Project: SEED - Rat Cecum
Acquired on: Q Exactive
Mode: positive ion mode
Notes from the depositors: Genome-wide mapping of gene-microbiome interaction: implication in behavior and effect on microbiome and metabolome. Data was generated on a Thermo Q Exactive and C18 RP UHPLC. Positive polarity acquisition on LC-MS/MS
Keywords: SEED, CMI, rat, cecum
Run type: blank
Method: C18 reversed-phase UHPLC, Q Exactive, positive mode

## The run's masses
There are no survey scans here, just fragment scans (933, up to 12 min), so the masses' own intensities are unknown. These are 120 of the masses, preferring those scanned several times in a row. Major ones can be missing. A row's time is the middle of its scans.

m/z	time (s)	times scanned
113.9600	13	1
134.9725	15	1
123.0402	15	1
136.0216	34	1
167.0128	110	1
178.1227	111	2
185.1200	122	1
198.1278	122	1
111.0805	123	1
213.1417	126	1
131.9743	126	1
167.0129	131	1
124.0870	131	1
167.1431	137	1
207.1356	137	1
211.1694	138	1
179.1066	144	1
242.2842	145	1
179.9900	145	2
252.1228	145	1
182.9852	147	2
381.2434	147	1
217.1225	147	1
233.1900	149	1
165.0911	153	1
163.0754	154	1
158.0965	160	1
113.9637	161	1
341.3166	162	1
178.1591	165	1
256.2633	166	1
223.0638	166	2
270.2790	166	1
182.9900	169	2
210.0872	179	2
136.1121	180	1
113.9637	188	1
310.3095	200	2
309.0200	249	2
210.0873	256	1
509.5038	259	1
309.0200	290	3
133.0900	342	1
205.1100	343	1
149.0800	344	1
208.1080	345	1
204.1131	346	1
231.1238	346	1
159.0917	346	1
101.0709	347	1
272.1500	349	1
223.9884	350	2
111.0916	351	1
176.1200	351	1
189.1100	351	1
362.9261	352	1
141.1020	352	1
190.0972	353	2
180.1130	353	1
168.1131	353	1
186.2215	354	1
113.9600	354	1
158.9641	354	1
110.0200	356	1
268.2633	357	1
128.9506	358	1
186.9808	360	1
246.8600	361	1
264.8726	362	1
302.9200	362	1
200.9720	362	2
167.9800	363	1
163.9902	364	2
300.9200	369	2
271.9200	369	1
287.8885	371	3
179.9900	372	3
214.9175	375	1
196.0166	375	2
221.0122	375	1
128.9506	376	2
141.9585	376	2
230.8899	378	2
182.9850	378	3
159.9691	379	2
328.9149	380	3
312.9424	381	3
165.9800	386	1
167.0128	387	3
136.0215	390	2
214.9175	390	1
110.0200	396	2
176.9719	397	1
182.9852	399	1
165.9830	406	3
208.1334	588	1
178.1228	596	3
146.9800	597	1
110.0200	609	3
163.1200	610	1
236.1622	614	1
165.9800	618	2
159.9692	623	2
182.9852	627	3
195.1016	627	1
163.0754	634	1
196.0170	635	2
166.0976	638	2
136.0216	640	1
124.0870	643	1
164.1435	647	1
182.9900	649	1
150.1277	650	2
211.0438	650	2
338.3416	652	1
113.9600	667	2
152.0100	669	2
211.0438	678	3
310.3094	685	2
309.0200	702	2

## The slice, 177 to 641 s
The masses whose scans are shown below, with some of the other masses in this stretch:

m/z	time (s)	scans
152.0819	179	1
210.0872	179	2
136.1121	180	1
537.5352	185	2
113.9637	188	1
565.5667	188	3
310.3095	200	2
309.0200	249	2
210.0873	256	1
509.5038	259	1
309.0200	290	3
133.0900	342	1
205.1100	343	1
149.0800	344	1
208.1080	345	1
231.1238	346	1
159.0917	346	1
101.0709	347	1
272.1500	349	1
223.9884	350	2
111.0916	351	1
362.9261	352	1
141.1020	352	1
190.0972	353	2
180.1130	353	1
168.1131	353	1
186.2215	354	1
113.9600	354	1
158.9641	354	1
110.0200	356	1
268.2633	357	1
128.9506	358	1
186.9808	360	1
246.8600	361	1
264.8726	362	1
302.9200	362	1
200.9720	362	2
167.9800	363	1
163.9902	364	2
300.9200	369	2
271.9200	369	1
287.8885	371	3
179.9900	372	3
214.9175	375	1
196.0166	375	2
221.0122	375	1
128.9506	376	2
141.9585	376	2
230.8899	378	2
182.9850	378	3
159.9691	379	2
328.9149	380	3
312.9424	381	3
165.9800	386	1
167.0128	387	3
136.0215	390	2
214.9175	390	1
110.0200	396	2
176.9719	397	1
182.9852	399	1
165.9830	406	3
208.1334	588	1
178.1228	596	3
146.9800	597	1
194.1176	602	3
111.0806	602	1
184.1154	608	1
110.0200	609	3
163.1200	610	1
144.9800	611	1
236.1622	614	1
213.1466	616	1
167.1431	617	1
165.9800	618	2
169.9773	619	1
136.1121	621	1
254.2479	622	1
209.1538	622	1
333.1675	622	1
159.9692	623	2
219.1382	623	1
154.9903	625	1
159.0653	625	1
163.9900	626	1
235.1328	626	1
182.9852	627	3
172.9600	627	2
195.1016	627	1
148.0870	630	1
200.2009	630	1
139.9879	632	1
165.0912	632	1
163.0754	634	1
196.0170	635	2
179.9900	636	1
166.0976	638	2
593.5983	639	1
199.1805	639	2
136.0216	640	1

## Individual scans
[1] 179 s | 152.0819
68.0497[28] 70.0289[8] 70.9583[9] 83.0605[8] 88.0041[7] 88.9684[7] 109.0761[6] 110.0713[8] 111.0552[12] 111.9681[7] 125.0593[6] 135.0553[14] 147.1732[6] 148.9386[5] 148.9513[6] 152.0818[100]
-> The ion is C7H10N3O+. Estimated probability 0.98.
Peak formulas, by exact mass:
68.0497 C4H6N+
70.0289 C3H4NO+
83.0605 C4H7N2+
109.0761 C6H9N2+
110.0713 C5H8N3+
111.0552 C5H7N2O+
125.0593 C5H7N3O+•
135.0553 C7H7N2O+
152.0818 C7H10N3O+ (precursor)

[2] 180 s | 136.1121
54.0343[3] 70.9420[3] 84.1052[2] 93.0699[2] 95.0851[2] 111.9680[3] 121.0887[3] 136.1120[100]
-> The ion is C9H14N+. Estimated probability 1.00.
Peak formulas, by exact mass:
54.0343 C3H4N+
93.0699 C7H9+
95.0851 C7H11+
121.0887 C8H11N+•
136.1120 C9H14N+ (precursor)

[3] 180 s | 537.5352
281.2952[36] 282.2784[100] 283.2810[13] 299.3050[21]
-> Likely formula C34H68N2O2 ([M+H]+, ion C34H69N2O2+). Estimated probability 1.00.
Candidates for C34H68N2O2 [M+H]+, with the chance of each:
N-[2-(hexadecanoylamino)ethyl]hexadecanamide, CCCCCCCCCCCCCCCC(=O)NCCNC(=O)CCCCCCCCCCCCCCC 0.58
none of these 0.42
Peak formulas, by exact mass:
281.2952 C18H37N2+
282.2784 C18H36NO+
299.3050 C18H39N2O+

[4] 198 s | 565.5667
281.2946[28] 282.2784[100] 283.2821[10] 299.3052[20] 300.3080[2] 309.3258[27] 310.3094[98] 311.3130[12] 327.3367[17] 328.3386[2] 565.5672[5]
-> Likely formula C36H72N2O2 ([M+H]+, ion C36H73N2O2+). Estimated probability 0.99.
Candidates for C36H72N2O2 [M+H]+, with the chance of each:
N-[2-(hexadecanoylamino)ethyl]octadecanamide, CCCCCCCCCCCCCCCCCC(=O)NCCNC(=O)CCCCCCCCCCCCCCC 0.56
none of these 0.44
Peak formulas, by exact mass:
281.2946 C18H37N2+
282.2784 C18H36NO+
299.3052 C18H39N2O+
309.3258 C20H41N2+
310.3094 C20H40NO+
327.3367 C20H43N2O+
565.5672 C36H73N2O2+ (precursor)

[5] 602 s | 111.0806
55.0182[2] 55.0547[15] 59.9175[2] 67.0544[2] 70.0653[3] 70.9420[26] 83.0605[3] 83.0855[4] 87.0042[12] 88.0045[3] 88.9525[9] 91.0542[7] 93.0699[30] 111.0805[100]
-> Losses from the precursor: H2O to 93.0699, CO to 83.0855.

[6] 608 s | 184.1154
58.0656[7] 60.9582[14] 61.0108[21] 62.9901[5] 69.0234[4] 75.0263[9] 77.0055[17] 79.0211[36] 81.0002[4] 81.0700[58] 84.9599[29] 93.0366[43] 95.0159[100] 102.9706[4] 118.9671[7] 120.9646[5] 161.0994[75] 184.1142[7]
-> No confident match or formula.

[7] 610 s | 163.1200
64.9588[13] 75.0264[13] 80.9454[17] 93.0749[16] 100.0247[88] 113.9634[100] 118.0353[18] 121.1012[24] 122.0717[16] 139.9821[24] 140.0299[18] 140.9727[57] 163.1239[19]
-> Reads as inorganic or metal-containing ion. This scan alone may not settle the call. Estimated probability 0.78.

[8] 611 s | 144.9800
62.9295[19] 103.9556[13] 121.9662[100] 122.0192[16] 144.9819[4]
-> Reads as inorganic or metal-containing ion. Estimated probability 0.80.

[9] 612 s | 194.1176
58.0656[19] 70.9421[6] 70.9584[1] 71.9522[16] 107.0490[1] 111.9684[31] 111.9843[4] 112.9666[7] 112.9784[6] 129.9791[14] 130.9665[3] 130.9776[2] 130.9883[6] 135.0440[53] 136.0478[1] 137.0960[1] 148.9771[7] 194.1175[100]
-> Likely formula C11H16NO2 ([M]+, ion C11H16NO2+).

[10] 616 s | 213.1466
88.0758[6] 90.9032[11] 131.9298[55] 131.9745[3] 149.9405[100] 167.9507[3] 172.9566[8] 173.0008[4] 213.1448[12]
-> Reads as inorganic or metal-containing ion. Estimated probability 0.80.

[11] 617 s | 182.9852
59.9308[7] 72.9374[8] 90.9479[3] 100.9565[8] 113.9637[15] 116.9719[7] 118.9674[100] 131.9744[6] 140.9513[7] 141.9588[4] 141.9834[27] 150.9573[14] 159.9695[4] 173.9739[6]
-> Reads as inorganic or metal-containing ion. Estimated probability 0.80.

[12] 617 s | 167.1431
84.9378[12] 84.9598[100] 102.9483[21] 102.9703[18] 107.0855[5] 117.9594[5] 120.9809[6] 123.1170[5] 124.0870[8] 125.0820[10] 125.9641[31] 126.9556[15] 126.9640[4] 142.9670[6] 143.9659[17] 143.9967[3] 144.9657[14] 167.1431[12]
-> Reads as inorganic or metal-containing ion. Estimated probability 0.80.

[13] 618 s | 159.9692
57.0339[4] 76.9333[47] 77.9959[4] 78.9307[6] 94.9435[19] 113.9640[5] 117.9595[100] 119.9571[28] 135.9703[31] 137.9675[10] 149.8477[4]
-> Reads as inorganic or metal-containing ion. Estimated probability 0.80.

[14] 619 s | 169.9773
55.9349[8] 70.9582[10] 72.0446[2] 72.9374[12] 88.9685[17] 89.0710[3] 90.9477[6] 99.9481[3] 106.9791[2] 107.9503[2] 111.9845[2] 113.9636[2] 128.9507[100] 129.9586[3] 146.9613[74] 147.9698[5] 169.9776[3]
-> Reads as inorganic or metal-containing ion. Estimated probability 0.80.

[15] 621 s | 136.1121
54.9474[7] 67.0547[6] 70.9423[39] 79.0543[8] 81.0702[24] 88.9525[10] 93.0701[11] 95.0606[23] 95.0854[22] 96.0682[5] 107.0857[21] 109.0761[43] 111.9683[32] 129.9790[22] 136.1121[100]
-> The ion is C9H14N+.

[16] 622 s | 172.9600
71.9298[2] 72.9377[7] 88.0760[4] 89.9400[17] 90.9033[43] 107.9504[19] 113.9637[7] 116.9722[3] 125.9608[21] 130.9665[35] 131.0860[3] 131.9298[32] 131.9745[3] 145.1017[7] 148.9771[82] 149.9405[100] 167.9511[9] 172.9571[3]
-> Reads as inorganic or metal-containing ion. Estimated probability 0.80.

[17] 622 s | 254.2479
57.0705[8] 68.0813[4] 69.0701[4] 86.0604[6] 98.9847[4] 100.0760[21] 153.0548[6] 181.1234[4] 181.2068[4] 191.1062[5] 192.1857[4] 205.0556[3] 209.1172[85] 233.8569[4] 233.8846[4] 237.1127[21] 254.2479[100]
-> The ion is C16H32NO+. This scan alone may not settle the call.

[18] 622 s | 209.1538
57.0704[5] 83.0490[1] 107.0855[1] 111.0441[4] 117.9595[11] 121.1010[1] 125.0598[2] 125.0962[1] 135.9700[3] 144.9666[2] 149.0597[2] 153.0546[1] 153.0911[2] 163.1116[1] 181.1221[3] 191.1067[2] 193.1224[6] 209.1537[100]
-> Best ion formula, uncertain: C13H21O2+. Estimated probability 0.87.
Candidates for C13H20O2 [M+H]+, with the chance of each:
4-Heptyloxyphenol, CCCCCCCOc1ccc(O)cc1 0.24
ethyl 4,7,7-trimethylbicyclo[2.2.1]hept-2-ene-2-carboxylate, CCOC(=O)C1=CC2(C)CCC1C2(C)C 0.03
none of these 0.73
Peak formulas, by exact mass:
57.0704 C4H9+
83.0490 C5H7O+
107.0855 C8H11+
111.0441 C6H7O2+
121.1010 C9H13+
125.0598 C7H9O2+
125.0962 C8H13O+
153.0911 C9H13O2+
163.1116 C11H15O+
181.1221 C11H17O2+
193.1224 C12H17O2+
209.1537 C13H21O2+ (precursor)

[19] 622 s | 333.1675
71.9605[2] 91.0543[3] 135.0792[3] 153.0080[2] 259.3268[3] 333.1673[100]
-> Best ion formula, uncertain: C17H26NaO5+. This ion alone may not settle the call.

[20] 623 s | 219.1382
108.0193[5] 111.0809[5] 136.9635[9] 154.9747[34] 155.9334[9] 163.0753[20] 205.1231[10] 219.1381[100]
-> The ion is C14H19O2+. This scan alone may not settle the call.

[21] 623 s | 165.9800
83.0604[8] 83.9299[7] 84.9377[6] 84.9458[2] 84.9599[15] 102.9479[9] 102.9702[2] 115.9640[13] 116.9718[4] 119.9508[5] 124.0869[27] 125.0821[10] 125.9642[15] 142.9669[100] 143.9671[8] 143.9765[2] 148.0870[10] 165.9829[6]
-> Reads as inorganic or metal-containing ion. This scan alone may not settle the call. Estimated probability 0.78.

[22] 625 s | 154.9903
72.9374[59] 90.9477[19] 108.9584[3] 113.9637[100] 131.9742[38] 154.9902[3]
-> Reads as inorganic or metal-containing ion. Estimated probability 0.80.

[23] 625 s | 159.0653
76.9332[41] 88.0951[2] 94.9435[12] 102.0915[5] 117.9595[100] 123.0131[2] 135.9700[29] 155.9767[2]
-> Reads as inorganic or metal-containing ion. Estimated probability 0.80.

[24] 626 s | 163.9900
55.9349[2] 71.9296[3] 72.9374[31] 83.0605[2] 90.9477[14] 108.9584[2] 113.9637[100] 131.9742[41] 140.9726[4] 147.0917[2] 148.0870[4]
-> Reads as inorganic or metal-containing ion. Estimated probability 0.80.

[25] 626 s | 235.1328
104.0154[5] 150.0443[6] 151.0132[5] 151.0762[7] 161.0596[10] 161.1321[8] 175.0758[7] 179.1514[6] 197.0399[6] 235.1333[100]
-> Best ion formula, uncertain: C14H19O3+. Estimated probability 0.82.
Candidates for C14H18O3 [M+H]+, with the chance of each:
CC1(C)CCc2cc3c(cc2O1)OCCC3O 0.11
none of these 0.89
Peak formulas, by exact mass:
151.0762 C9H11O2+
161.0596 C10H9O2+
161.1321 C12H17+
175.0758 C11H11O2+
235.1333 C14H19O3+ (precursor)

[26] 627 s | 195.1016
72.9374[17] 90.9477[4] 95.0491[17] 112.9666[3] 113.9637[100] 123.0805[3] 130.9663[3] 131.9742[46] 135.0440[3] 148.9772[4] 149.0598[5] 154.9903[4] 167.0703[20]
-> Best ion formula, uncertain: C11H15O3+. Some main peaks are unassigned, so the spectrum may be mixed.

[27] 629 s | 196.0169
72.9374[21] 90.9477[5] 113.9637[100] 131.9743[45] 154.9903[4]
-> Reads as inorganic or metal-containing ion. Estimated probability 0.80.

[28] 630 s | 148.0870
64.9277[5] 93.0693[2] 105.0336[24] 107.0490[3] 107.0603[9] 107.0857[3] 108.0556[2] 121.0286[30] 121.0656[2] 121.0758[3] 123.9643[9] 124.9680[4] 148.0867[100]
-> Best ion formula, uncertain: C8H10N3+. This scan alone may not settle the call.

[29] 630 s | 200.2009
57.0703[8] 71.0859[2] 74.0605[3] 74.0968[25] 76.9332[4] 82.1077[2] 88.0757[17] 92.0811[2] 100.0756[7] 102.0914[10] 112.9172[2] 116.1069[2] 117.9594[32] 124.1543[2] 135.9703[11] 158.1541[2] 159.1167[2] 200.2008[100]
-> Likely formula C12H25NO ([M+H]+, ion C12H26NO+). Estimated probability 0.99. Class: Fatty Acyls.
Candidates for C12H25NO [M+H]+, with the chance of each:
N,N-diethyloctanamide, CCCCCCCC(=O)N(CC)CC 0.09
Dodecanamide, CCCCCCCCCCCC(N)=O 0.07
none of these 0.84
Peak formulas, by exact mass:
57.0703 C4H9+
71.0859 C5H11+
74.0605 C3H8NO+
74.0968 C4H12N+
88.0757 C4H10NO+
100.0756 C5H10NO+
102.0914 C5H12NO+
116.1069 C6H14NO+
158.1541 C9H20NO+
200.2008 C12H26NO+ (precursor)

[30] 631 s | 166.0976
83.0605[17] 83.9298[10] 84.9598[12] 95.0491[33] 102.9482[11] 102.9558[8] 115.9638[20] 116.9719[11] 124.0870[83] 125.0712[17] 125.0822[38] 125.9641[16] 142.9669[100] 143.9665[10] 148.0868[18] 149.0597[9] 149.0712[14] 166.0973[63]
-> Likely formula C8H11N3O ([M+H]+, ion C8H12N3O+).

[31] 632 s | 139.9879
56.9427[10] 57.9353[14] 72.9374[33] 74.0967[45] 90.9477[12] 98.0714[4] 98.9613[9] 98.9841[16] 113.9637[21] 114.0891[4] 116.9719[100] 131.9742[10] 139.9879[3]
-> Reads as inorganic or metal-containing ion. Estimated probability 0.80.

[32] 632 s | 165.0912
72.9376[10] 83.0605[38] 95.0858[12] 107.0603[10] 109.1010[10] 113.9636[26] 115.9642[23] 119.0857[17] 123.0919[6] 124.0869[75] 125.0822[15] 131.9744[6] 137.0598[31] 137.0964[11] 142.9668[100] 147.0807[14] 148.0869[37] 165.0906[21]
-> The ion is C10H13O2+.

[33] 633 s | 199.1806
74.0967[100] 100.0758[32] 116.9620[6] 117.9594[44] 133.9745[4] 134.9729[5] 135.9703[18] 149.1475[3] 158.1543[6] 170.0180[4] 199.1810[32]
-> Likely formula C11H22N2O ([M+H]+, ion C11H23N2O+). Estimated probability 0.76. Class: Organic carbonic acids and derivatives.
Candidates for C11H22N2O [M+H]+, with the chance of each:
3-cyclohexyl-1,1-diethylurea, CCN(CC)C(=O)NC1CCCCC1 0.35
none of these 0.65
Peak formulas, by exact mass:
74.0967 C4H12N+
100.0758 C5H10NO+
158.1543 C9H20NO+
199.1810 C11H23N2O+ (precursor)

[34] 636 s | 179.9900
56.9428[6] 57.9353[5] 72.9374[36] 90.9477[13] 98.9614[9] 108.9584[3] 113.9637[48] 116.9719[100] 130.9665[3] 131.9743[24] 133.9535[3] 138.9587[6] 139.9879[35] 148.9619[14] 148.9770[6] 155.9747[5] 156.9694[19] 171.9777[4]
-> Reads as inorganic or metal-containing ion. Estimated probability 0.80.

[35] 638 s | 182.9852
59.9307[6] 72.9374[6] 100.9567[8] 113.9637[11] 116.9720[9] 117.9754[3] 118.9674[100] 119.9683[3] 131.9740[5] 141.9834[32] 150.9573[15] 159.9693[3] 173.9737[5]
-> Reads as inorganic or metal-containing ion. Estimated probability 0.80.

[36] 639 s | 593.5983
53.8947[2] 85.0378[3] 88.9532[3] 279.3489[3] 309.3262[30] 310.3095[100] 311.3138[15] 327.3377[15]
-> [M+H]+ of C38H76N2O2; a weak lead is CCCCCCCCCCCCCCCCCC(=O)NCCNC(=O)CCCCCCCCCCCCCCCCC or something close to it. Estimated probability 0.52.
Candidates for C38H76N2O2 [M+H]+, with the chance of each:
CCCCCCCCCCCCCCCCCC(=O)NCCNC(=O)CCCCCCCCCCCCCCCCC 0.44
none of these 0.56
Peak formulas, by exact mass:
309.3262 C20H41N2+
310.3095 C20H40NO+
327.3377 C20H43N2O+

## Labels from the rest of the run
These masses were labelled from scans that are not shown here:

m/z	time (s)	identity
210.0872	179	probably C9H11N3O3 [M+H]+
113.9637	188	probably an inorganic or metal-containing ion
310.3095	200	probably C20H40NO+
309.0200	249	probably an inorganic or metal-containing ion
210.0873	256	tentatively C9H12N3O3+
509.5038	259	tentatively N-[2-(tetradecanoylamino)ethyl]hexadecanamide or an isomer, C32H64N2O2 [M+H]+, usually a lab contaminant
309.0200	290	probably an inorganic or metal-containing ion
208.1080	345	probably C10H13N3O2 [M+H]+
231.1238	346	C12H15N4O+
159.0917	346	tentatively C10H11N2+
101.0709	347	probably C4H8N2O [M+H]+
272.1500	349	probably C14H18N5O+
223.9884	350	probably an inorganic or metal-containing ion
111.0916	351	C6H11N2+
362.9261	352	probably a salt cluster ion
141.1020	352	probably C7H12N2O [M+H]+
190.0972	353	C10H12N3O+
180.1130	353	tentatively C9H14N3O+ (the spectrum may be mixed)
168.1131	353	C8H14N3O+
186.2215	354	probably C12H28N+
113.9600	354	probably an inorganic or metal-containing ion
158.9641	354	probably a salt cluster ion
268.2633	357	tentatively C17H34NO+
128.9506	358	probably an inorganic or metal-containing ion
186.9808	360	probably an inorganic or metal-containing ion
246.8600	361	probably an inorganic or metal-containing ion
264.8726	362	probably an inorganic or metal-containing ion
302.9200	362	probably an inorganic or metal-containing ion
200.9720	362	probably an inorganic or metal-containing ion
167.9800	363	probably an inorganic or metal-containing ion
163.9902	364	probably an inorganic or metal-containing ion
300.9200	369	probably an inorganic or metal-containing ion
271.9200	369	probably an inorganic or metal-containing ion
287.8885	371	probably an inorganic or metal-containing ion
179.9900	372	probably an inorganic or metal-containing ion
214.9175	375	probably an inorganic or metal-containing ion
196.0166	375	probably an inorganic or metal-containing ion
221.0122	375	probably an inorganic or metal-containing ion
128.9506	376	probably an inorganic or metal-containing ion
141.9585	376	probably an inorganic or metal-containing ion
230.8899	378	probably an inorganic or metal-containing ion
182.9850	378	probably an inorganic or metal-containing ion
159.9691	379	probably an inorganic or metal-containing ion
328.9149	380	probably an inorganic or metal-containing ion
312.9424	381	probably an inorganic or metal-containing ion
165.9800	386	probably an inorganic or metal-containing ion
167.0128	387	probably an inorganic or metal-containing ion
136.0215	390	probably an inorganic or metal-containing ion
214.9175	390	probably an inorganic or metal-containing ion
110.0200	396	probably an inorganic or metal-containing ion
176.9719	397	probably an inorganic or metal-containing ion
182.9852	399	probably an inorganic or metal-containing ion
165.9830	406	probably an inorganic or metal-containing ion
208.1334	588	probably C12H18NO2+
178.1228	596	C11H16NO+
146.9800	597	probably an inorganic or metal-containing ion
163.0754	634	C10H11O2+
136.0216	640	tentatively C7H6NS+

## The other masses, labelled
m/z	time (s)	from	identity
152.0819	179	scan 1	C7H10N3O+
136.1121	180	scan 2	C9H14N+
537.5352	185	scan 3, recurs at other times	probably C34H68N2O2 [M+H]+ (perhaps background, or a peak's tail)
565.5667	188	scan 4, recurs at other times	probably C36H72N2O2 [M+H]+ (perhaps background, or a peak's tail)
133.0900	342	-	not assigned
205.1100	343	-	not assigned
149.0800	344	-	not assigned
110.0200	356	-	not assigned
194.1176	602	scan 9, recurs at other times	probably C11H16NO2 [M]+ (perhaps background, or a peak's tail)
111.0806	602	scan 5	not assigned
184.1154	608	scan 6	not assigned
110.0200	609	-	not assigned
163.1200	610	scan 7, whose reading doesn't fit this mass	not assigned
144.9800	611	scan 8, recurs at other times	probably an inorganic or metal-containing ion (perhaps background, or a peak's tail)
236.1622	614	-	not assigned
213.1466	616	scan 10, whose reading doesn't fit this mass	not assigned
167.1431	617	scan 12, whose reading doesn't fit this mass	not assigned
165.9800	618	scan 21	probably an inorganic or metal-containing ion
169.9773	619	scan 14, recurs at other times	probably an inorganic or metal-containing ion (perhaps background, or a peak's tail)
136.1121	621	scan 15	probably C9H14N+
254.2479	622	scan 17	probably C16H32NO+
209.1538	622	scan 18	tentatively C13H21O2+
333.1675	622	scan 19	tentatively C17H26NaO5+
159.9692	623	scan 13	probably an inorganic or metal-containing ion
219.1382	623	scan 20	probably C14H19O2+
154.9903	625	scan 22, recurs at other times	probably an inorganic or metal-containing ion (perhaps background, or a peak's tail)
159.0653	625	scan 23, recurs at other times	probably an inorganic or metal-containing ion (perhaps background, or a peak's tail)
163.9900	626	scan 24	probably an inorganic or metal-containing ion
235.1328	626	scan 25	tentatively C14H19O3+
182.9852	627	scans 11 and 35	probably an inorganic or metal-containing ion
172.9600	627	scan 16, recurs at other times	probably an inorganic or metal-containing ion (perhaps background, or a peak's tail)
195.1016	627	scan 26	tentatively C11H15O3+ (the spectrum may be mixed)
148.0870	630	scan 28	tentatively C8H10N3+
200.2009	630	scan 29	probably C12H25NO [M+H]+
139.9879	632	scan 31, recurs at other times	probably an inorganic or metal-containing ion (perhaps background, or a peak's tail)
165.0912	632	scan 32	probably C10H13O2+
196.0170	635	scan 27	probably an inorganic or metal-containing ion
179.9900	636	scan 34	probably an inorganic or metal-containing ion
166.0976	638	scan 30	probably C8H11N3O [M+H]+
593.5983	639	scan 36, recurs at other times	tentatively CCCCCCCCCCCCCCCCCC(=O)NCCNC(=O)CCCCCCCCCCCCCCCCC or an isomer, C38H76N2O2 [M+H]+, usually a lab contaminant (perhaps background, or a peak's tail)
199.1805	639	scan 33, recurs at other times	probably C11H22N2O [M+H]+ (perhaps background, or a peak's tail)